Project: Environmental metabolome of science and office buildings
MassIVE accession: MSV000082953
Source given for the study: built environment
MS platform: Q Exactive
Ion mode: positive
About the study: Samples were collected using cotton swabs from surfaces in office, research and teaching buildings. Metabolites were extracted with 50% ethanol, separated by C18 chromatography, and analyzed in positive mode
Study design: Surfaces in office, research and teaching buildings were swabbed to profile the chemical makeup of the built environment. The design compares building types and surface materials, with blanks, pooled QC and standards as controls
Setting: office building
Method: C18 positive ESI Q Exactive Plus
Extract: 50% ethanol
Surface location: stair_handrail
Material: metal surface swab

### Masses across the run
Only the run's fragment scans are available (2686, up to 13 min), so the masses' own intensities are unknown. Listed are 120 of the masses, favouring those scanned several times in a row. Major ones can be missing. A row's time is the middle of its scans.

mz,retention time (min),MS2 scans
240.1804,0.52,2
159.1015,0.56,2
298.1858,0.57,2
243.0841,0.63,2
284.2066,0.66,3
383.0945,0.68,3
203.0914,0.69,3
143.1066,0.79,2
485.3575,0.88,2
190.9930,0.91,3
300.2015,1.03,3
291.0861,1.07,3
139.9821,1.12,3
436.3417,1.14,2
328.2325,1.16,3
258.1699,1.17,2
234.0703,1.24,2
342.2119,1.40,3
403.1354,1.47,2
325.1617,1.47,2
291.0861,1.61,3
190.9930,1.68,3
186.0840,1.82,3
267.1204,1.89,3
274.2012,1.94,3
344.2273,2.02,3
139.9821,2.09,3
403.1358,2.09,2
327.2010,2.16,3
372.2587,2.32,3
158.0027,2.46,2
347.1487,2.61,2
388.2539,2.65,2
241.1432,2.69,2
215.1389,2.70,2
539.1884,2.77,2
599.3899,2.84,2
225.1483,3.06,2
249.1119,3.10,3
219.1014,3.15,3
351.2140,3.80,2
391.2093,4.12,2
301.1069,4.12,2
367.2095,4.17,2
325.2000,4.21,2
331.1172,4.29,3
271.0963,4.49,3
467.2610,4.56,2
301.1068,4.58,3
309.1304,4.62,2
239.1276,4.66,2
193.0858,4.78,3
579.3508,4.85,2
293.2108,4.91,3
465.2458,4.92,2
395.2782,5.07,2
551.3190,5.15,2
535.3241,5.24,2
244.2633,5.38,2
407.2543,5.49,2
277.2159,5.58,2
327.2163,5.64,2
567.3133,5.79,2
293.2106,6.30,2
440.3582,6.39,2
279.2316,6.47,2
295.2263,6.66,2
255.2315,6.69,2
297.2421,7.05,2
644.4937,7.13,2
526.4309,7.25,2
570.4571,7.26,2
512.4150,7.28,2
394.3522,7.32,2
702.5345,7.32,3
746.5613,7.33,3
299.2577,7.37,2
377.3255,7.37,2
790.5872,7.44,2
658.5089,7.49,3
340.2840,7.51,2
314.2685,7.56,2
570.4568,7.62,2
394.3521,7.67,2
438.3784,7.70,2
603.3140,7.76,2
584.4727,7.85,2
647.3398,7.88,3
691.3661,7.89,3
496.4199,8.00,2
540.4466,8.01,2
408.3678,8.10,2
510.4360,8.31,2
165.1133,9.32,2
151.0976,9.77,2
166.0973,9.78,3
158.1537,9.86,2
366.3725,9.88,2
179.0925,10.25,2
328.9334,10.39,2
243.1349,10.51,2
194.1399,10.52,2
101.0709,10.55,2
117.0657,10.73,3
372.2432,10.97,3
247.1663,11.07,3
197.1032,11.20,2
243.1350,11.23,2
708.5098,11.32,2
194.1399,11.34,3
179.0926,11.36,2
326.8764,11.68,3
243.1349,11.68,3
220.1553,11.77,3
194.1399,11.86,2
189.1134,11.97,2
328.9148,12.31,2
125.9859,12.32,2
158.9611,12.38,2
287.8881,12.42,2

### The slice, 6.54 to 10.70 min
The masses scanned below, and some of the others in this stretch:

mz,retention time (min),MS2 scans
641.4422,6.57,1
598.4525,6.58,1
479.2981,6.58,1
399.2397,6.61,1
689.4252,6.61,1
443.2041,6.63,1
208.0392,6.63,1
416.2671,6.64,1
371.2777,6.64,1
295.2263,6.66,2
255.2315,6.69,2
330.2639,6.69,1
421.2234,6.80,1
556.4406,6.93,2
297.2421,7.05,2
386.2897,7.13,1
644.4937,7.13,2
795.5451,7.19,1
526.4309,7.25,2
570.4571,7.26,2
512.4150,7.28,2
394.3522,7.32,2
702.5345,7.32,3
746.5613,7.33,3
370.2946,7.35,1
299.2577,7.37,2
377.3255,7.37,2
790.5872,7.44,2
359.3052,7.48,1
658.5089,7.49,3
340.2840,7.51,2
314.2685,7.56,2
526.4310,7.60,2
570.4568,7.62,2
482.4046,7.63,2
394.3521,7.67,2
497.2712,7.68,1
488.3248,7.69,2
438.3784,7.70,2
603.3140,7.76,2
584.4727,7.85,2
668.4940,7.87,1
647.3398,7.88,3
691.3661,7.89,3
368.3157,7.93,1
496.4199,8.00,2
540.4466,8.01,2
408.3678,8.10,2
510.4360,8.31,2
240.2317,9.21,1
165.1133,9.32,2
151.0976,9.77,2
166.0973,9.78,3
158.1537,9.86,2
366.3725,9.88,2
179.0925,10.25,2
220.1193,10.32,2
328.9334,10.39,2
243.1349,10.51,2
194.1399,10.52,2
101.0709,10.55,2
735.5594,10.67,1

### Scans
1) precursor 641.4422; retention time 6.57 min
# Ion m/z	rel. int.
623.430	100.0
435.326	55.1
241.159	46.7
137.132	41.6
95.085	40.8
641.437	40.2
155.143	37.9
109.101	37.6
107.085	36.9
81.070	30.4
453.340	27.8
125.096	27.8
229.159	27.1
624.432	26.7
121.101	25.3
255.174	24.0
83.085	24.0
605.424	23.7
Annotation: Neutral losses: H2O to 623.430. Tentative formulas, best first: C39H61O7+ 0.76; C40H57N4O3+ 0.08. The first would be C39H60O7 as [M+H]+. If C39H61O7+: fragment formulas: 623.430 C39H59O6+, 435.326 C30H43O2+, 255.174 C18H23O+, 241.159 C17H21O+, 229.159 C16H21O+, 155.143 C10H19O+, 137.132 C10H17+, 125.096 C8H13O+, 121.101 C9H13+, 109.101 C8H13+, 107.085 C8H11+, 95.085 C7H11+, 83.085 C6H11+, 81.070 C6H9+. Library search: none.

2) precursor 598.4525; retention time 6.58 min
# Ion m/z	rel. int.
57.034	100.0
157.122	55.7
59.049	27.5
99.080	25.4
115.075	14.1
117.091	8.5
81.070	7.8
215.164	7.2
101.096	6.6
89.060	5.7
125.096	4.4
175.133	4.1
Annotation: Ion C30H64NO10+, likely [M+NH4]+ of C30H60O10; structure open.
Peak assignments: m/z 57.034 C3H5O+; m/z 59.049 C3H7O+; m/z 81.070 C6H9+; m/z 89.060 C4H9O2+; m/z 99.080 C6H11O+; m/z 101.096 C6H13O+; m/z 115.075 C6H11O2+; m/z 117.091 C6H13O2+; m/z 125.096 C8H13O+; m/z 157.122 C9H17O2+; m/z 175.133 C9H19O3+; m/z 215.164 C12H23O3+
Possible structures for C30H60O10 [M+NH4]+ (probability): C=CCOCC(C)OCC(C)OCC(C)OCC(C)OCC(C)OCC(C)OCC(C)OCC(C)OCC(C)O (in silico) (0.07); C=CCOC(C)COC(C)COC(C)COC(C)COC(C)COC(C)COC(C)COC(C)COC(C)CO (in silico) (0.04); something else (0.89)

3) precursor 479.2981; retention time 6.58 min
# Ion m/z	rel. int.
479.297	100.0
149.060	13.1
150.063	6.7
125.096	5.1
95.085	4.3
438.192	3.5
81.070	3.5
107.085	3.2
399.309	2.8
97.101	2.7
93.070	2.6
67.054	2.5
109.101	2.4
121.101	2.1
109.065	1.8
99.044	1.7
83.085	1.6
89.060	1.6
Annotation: Fragments with one fitting formula: 125.096 C8H13O+, 121.101 C9H13+, 109.101 C8H13+, 109.065 C7H9O+, 107.085 C8H11+, 99.044 C5H7O2+, 97.101 C7H13+, 95.085 C7H11+, 93.070 C7H9+, 89.060 C4H9O2+, 83.085 C6H11+, 81.070 C6H9+, 67.054 C5H7+. No confident formula. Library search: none.

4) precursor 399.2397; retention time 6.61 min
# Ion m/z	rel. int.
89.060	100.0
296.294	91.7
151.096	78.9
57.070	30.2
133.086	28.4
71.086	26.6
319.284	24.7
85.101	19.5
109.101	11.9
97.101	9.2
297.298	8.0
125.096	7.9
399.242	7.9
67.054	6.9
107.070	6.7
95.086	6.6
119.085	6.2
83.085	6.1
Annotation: Best ion formula, uncertain: C18H39O7S+.
Peak assignments: m/z 57.070 C4H9+; m/z 67.054 C5H7+; m/z 71.086 C5H11+; m/z 83.085 C6H11+; m/z 85.101 C6H13+; m/z 89.060 C4H9O2+; m/z 95.086 C7H11+; m/z 97.101 C7H13+; m/z 107.070 C4H11O3+; m/z 109.101 C8H13+; m/z 119.085 C9H11+; m/z 125.096 C8H13O+; m/z 133.086 C6H13O3+; m/z 151.096 C6H15O4+; m/z 319.284 C18H39O4+ (SO3 lost); m/z 399.242 precursor
Possible structures for C18H38O7S [M+H]+ (probability): 2-[2-(2-dodecoxyethoxy)ethoxy]ethyl hydrogen sulfate, CCCCCCCCCCCCOCCOCCOCCOS(=O)(=O)O (0.43); something else (0.57)

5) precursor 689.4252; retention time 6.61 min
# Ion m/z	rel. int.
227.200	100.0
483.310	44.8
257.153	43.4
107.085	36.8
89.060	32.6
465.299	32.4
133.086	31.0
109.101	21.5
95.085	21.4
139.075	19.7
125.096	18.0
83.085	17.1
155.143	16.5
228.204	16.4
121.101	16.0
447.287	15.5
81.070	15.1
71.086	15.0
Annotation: Best ion formula, uncertain: C39H61O10+.
Peak assignments: m/z 71.086 C5H11+; m/z 81.070 C6H9+; m/z 83.085 C6H11+; m/z 95.085 C7H11+; m/z 107.085 C8H11+; m/z 109.101 C8H13+; m/z 121.101 C9H13+; m/z 125.096 C8H13O+; m/z 139.075 C8H11O2+; m/z 155.143 C10H19O+; m/z 227.200 C14H27O2+; m/z 257.153 C17H21O2+; m/z 465.299 C30H41O4+; m/z 483.310 C30H43O5+

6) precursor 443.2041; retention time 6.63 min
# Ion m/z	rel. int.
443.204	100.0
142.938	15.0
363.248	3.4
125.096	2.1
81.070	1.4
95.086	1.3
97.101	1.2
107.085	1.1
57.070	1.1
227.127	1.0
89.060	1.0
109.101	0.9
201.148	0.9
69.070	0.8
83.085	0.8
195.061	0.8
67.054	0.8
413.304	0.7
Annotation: Neutral losses: SO3 to 363.248. Fragments with one fitting formula: 125.096 C8H13O+, 109.101 C8H13+, 107.085 C8H11+, 97.101 C7H13+, 95.086 C7H11+, 89.060 C4H9O2+, 83.085 C6H11+, 81.070 C6H9+, 69.070 C5H9+, 67.054 C5H7+, 57.070 C4H9+. No confident formula. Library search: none.

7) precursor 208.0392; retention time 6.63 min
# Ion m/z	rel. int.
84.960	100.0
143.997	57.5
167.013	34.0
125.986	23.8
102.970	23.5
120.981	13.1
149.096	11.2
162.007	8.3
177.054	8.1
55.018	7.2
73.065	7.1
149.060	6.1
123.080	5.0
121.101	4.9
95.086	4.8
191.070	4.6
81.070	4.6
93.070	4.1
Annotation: Likely calcium adduct ion: CaC7H10N3O2+. A better scan would help confirm this.

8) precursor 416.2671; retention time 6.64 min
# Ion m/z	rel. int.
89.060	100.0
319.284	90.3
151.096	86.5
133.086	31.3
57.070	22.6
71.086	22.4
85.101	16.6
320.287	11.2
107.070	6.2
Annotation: Tentatively 2-[2-(2-dodecoxyethoxy)ethoxy]ethyl hydrogen sulfate, CCCCCCCCCCCCOCCOCCOCCOS(=O)(=O)O or a related isomer (C18H38O7S, [M+NH4]+). Class: Organic sulfuric acids and derivatives.
Peak assignments: m/z 57.070 C4H9+; m/z 71.086 C5H11+; m/z 85.101 C6H13+; m/z 89.060 C4H9O2+; m/z 107.070 C4H11O3+; m/z 133.086 C6H13O3+; m/z 151.096 C6H15O4+; m/z 319.284 C18H39O4+ (H3NO3S lost)

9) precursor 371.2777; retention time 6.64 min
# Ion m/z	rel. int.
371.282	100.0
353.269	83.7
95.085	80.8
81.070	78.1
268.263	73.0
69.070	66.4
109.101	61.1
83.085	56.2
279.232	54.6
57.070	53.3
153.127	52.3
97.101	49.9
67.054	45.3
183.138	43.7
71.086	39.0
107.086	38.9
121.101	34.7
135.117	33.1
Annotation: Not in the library, but it fragments like MG 18:1 offset by +13.9793 = +O -H2. (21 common, 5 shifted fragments) Likely C21H38O5, observed as [M+H]+. The scaffold is a hypothesis.
Peak assignments: m/z 57.070 C4H9+; m/z 67.054 C5H7+; m/z 69.070 C5H9+; m/z 71.086 C5H11+; m/z 81.070 C6H9+; m/z 83.085 C6H11+; m/z 95.085 C7H11+; m/z 97.101 C7H13+; m/z 107.086 C8H11+; m/z 109.101 C8H13+; m/z 121.101 C9H13+; m/z 135.117 C10H15+; m/z 153.127 C10H17O+; m/z 279.232 C18H31O2+ (C3H8O3 lost); m/z 353.269 C21H37O4+ (H2O lost); m/z 371.282 precursor

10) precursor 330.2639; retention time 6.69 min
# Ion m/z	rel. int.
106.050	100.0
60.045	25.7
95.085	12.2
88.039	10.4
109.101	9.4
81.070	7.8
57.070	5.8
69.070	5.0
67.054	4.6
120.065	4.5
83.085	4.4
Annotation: Ion C18H36NO4+, likely [M+H]+ of C18H35NO4; structure open. Class: Carboxylic acids and derivatives.
Peak assignments: m/z 57.070 C4H9+; m/z 60.045 C2H6NO+; m/z 67.054 C5H7+; m/z 69.070 C5H9+; m/z 81.070 C6H9+; m/z 83.085 C6H11+; m/z 88.039 C3H6NO2+; m/z 95.085 C7H11+; m/z 106.050 C3H8NO3+; m/z 109.101 C8H13+; m/z 120.065 C4H10NO3+

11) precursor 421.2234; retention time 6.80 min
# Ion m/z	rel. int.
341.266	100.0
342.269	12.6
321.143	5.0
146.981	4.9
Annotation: [M+Na]+ of C18H38O7S; probably 2-[2-(2-dodecoxyethoxy)ethoxy]ethyl hydrogen sulfate, CCCCCCCCCCCCOCCOCCOCCOS(=O)(=O)O or a near isomer.
Peak assignments: m/z 341.266 C18H38NaO4+ (SO3 lost)

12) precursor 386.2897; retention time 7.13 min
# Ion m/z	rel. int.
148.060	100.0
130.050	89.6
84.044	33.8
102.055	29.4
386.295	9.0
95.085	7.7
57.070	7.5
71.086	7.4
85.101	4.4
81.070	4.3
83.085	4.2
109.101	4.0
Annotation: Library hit: CCCCCCCCCCCCCCCC(=O)NC(CCC(=O)O)C(=O)O; C21H39NO5; [M+H]+. Chain, branch and double-bond positions are not determined.
Peak assignments: m/z 81.070 C6H9+; m/z 83.085 C6H11+; m/z 84.044 C4H6NO+; m/z 85.101 C6H13+; m/z 95.085 C7H11+; m/z 102.055 C4H8NO2+; m/z 109.101 C8H13+; m/z 130.050 C5H8NO3+; m/z 148.060 C5H10NO4+

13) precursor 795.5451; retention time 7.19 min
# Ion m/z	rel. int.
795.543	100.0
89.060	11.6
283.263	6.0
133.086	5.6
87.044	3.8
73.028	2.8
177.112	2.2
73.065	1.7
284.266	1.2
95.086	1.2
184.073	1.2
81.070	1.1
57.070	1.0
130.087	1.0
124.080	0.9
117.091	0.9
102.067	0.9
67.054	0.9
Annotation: Fragments with one fitting formula: 133.086 C6H13O3+, 130.087 C6H12NO2+, 117.091 C6H13O2+, 95.086 C7H11+, 89.060 C4H9O2+, 87.044 C4H7O2+, 81.070 C6H9+, 73.065 C4H9O+, 73.028 C3H5O2+, 67.054 C5H7+, 57.070 C4H9+. Possible markers: 133.086 (polyethylene glycol unit), 89.060 (polyethylene glycol unit). No confident formula. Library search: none.

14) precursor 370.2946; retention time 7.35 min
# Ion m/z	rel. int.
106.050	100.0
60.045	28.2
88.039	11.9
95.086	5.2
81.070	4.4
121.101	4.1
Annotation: Ion formula C21H40NO4+; adduct and structure open. Class: Carboxylic acids and derivatives.
Peak assignments: m/z 60.045 C2H6NO+; m/z 81.070 C6H9+; m/z 88.039 C3H6NO2+; m/z 95.086 C7H11+; m/z 106.050 C3H8NO3+; m/z 121.101 C9H13+

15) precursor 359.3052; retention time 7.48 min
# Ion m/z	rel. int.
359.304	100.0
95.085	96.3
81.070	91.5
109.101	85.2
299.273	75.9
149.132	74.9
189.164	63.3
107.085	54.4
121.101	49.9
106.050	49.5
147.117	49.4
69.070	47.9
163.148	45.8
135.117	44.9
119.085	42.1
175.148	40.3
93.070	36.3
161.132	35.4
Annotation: Level 4: C23H38N2O | [M+H]+.
Peak assignments: m/z 69.070 C5H9+; m/z 81.070 C6H9+; m/z 93.070 C7H9+; m/z 95.085 C7H11+; m/z 107.085 C8H11+; m/z 109.101 C8H13+; m/z 119.085 C9H11+; m/z 121.101 C9H13+; m/z 135.117 C10H15+; m/z 147.117 C11H15+; m/z 149.132 C11H17+; m/z 161.132 C12H17+; m/z 163.148 C12H19+; m/z 175.148 C13H19+; m/z 189.164 C14H21+; m/z 299.273 C22H35+ (CH4N2O lost); m/z 359.304 precursor

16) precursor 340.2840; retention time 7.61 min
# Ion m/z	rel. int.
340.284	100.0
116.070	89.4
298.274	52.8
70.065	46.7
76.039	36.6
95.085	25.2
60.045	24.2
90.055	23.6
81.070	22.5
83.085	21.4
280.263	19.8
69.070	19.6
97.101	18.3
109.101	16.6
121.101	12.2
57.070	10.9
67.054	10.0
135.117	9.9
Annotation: Ion formula C20H38NO3+; adduct and structure open.
Peak assignments: m/z 57.070 C4H9+; m/z 60.045 C2H6NO+; m/z 67.054 C5H7+; m/z 69.070 C5H9+; m/z 70.065 C4H8N+; m/z 76.039 C2H6NO2+; m/z 81.070 C6H9+; m/z 83.085 C6H11+; m/z 90.055 C3H8NO2+; m/z 95.085 C7H11+; m/z 97.101 C7H13+; m/z 109.101 C8H13+; m/z 116.070 C5H10NO2+; m/z 121.101 C9H13+; m/z 135.117 C10H15+; m/z 280.263 C18H34NO+ (C2H4O2 lost); m/z 298.274 C18H36NO2+ (C2H2O lost); m/z 340.284 precursor

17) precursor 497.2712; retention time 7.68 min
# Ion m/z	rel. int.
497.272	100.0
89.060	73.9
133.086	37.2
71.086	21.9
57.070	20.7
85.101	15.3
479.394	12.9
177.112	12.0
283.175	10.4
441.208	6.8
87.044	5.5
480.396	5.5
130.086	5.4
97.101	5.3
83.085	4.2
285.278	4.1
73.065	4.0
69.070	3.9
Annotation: Ion C24H42NaO9+, likely [M+Na]+ of C24H42O9; structure open.
Peak assignments: m/z 57.070 C4H9+; m/z 69.070 C5H9+; m/z 71.086 C5H11+; m/z 73.065 C4H9O+; m/z 83.085 C6H11+; m/z 85.101 C6H13+; m/z 87.044 C4H7O2+; m/z 89.060 C4H9O2+; m/z 97.101 C7H13+; m/z 133.086 C6H13O3+; m/z 177.112 C8H17O4+; m/z 283.175 C12H27O7+; m/z 285.278 C18H37O2+; m/z 441.208 C20H34NaO9+ (C4H8 lost); m/z 497.272 precursor

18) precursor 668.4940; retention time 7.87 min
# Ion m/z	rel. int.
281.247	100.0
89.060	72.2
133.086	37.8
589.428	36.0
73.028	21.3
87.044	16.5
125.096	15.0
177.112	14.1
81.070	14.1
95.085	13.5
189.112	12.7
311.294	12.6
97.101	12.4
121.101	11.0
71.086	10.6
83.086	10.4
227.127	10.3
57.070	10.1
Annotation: Ion C34H70NO11+, likely [M+NH4]+ of C34H66O11; structure open.
Peak assignments: m/z 57.070 C4H9+; m/z 71.086 C5H11+; m/z 73.028 C3H5O2+; m/z 81.070 C6H9+; m/z 83.086 C6H11+; m/z 87.044 C4H7O2+; m/z 89.060 C4H9O2+; m/z 95.085 C7H11+; m/z 97.101 C7H13+; m/z 121.101 C9H13+; m/z 125.096 C8H13O+; m/z 133.086 C6H13O3+; m/z 177.112 C8H17O4+; m/z 189.112 C9H17O4+; m/z 227.127 C12H19O4+; m/z 281.247 C18H33O2+; m/z 311.294 C20H39O2+
Possible structures for C34H66O11 [M+NH4]+ (probability): CCCCCCC=CCCCCCCCC(=O)OCCOCCOCCOCCOCCOCCOCCOCCOCCO (in silico) (0.20); something else (0.80)

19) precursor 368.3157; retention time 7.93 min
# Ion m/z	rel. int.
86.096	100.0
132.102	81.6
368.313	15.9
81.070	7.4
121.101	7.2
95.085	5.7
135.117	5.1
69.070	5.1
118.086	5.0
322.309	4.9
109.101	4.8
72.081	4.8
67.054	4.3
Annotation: [M+H]+ of FA 16:1 amide of leucine, C22H41NO3.
Peak assignments: m/z 67.054 C5H7+; m/z 69.070 C5H9+; m/z 72.081 C4H10N+; m/z 81.070 C6H9+; m/z 86.096 C5H12N+; m/z 95.085 C7H11+; m/z 109.101 C8H13+; m/z 118.086 C5H12NO2+; m/z 121.101 C9H13+; m/z 132.102 C6H14NO2+; m/z 135.117 C10H15+; m/z 322.309 C21H40NO+ (CH2O2 lost); m/z 368.313 precursor

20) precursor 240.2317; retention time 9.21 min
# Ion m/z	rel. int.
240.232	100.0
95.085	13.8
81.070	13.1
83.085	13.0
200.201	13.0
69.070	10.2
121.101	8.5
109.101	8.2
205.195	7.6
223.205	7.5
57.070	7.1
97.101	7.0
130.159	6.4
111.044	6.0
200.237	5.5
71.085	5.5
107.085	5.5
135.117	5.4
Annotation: Best ion formula, uncertain: C15H30NO+.
Peak assignments: m/z 57.070 C4H9+; m/z 69.070 C5H9+; m/z 71.085 C5H11+; m/z 81.070 C6H9+; m/z 83.085 C6H11+; m/z 95.085 C7H11+; m/z 97.101 C7H13+; m/z 107.085 C8H11+; m/z 109.101 C8H13+; m/z 121.101 C9H13+; m/z 130.159 C8H20N+; m/z 200.201 C12H26NO+ (C3H4 lost); m/z 205.195 C15H25+ (H2O + NH3 lost); m/z 223.205 C15H27O+ (NH3 lost); m/z 240.232 precursor

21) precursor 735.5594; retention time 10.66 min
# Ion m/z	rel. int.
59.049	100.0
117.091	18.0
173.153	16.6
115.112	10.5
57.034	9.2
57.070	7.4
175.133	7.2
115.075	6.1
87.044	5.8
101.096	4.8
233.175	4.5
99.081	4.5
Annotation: Tentative formulas, best first: C40H79O11+ 0.56. The first would be C40H78O11 as [M+H]+. If C40H79O11+: assigned product ions: 233.175 C12H25O4+, 175.133 C9H19O3+, 173.153 C10H21O2+, 117.091 C6H13O2+, 115.112 C7H15O+, 115.075 C6H11O2+, 101.096 C6H13O+, 99.081 C6H11O+, 87.044 C4H7O2+, 59.049 C3H7O+, 57.070 C4H9+, 57.034 C3H5O+. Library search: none.

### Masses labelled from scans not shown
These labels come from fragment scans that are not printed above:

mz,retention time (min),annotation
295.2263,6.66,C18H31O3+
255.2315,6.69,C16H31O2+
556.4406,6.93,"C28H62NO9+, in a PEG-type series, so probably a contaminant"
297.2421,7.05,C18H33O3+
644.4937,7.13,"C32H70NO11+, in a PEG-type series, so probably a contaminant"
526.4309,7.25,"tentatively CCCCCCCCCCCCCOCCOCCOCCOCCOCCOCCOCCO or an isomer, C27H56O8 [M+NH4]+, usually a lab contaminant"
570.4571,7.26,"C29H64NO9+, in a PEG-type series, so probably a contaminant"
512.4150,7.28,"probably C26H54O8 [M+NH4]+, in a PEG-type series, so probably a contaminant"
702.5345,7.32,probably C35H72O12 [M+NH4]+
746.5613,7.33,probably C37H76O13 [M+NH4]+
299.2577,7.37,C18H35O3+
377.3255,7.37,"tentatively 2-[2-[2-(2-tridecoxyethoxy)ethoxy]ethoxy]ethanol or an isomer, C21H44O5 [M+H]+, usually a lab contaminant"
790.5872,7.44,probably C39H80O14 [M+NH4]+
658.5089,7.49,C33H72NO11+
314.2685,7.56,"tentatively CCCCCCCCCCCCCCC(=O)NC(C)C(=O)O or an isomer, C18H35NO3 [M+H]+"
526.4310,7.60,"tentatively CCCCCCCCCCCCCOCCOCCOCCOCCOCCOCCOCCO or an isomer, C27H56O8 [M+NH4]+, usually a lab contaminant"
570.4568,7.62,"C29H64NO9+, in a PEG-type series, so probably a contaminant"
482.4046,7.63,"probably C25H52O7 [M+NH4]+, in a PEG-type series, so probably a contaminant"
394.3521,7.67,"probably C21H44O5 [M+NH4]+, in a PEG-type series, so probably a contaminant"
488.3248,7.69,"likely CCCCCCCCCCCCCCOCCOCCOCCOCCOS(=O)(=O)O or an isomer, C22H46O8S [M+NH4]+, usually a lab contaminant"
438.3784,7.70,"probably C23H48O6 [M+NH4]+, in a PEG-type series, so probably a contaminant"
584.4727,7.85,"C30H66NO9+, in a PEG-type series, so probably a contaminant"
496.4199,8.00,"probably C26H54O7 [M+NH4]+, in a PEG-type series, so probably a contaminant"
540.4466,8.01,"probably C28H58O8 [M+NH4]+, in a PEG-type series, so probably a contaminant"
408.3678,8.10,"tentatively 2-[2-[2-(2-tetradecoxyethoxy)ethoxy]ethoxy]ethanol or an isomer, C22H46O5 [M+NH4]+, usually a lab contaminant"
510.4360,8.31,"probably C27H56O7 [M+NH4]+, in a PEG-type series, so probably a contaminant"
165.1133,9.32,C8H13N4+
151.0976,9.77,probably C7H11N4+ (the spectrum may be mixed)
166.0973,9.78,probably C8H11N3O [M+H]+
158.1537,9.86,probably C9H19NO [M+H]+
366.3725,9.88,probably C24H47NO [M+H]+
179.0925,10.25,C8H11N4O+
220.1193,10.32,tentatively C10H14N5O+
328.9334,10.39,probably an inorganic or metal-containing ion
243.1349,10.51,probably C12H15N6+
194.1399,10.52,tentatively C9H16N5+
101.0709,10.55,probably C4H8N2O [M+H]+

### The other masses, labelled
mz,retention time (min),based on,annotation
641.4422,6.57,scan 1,not assigned
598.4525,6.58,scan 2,probably C30H60O10 [M+NH4]+
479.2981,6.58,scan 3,not assigned
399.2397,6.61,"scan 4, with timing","probably [M+H]+ of the molecule that gives 416.2671 (C18H38O7S), usually a lab contaminant"
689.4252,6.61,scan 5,tentatively C39H61O10+
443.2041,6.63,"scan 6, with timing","probably [M+2Na-H]+ of the molecule that gives 416.2671 (C18H38O7S), usually a lab contaminant"
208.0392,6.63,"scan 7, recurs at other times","probably a calcium adduct ion (perhaps background, or a peak's tail)"
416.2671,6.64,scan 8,"tentatively 2-[2-(2-dodecoxyethoxy)ethoxy]ethyl hydrogen sulfate or an isomer, C18H38O7S [M+NH4]+, usually a lab contaminant"
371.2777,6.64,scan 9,probably C21H38O5 [M+H]+
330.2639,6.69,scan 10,probably C18H35NO4 [M+H]+
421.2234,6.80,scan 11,"likely 2-[2-(2-dodecoxyethoxy)ethoxy]ethyl hydrogen sulfate or an isomer, C18H38O7S [M+Na]+, usually a lab contaminant"
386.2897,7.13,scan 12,"putatively CCCCCCCCCCCCCCCC(=O)NC(CCC(=O)O)C(=O)O or an isomer, C21H39NO5 [M+H]+"
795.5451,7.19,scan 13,not assigned
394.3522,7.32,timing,"probably [M+NH4]+ of the molecule that gives 377.3255 (C21H44O5), usually a lab contaminant"
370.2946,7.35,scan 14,C21H40NO4+
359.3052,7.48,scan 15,probably C23H38N2O [M+H]+
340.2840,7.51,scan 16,C20H38NO3+
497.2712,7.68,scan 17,probably C24H42O9 [M+Na]+
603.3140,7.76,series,"likely an ethoxylated polymer, in a series 44.026 Da apart in neutral mass"
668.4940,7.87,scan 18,probably C34H66O11 [M+NH4]+
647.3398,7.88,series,"likely an ethoxylated polymer, in a series 44.026 Da apart in neutral mass"
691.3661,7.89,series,"likely an ethoxylated polymer, in a series 44.026 Da apart in neutral mass"
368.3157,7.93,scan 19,"FA 16:1 amide of leucine, C22H41NO3 [M+H]+"
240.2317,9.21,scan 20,tentatively C15H30NO+
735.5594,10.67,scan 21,not assigned

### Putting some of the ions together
- At 6.64 min, 3 masses probably come from one molecule, tentatively 2-[2-(2-dodecoxyethoxy)ethoxy]ethyl hydrogen sulfate or an isomer (C18H38O7S), usually a lab contaminant: 416.2671 [M+NH4]+, 399.2397 [M+H]+ and 443.2041 [M+2Na-H]+.
- At 7.37 min, 2 masses probably come from one molecule, tentatively 2-[2-[2-(2-tridecoxyethoxy)ethoxy]ethoxy]ethanol or an isomer (C21H44O5), usually a lab contaminant: 377.3255 [M+H]+ and 394.3522 [M+NH4]+.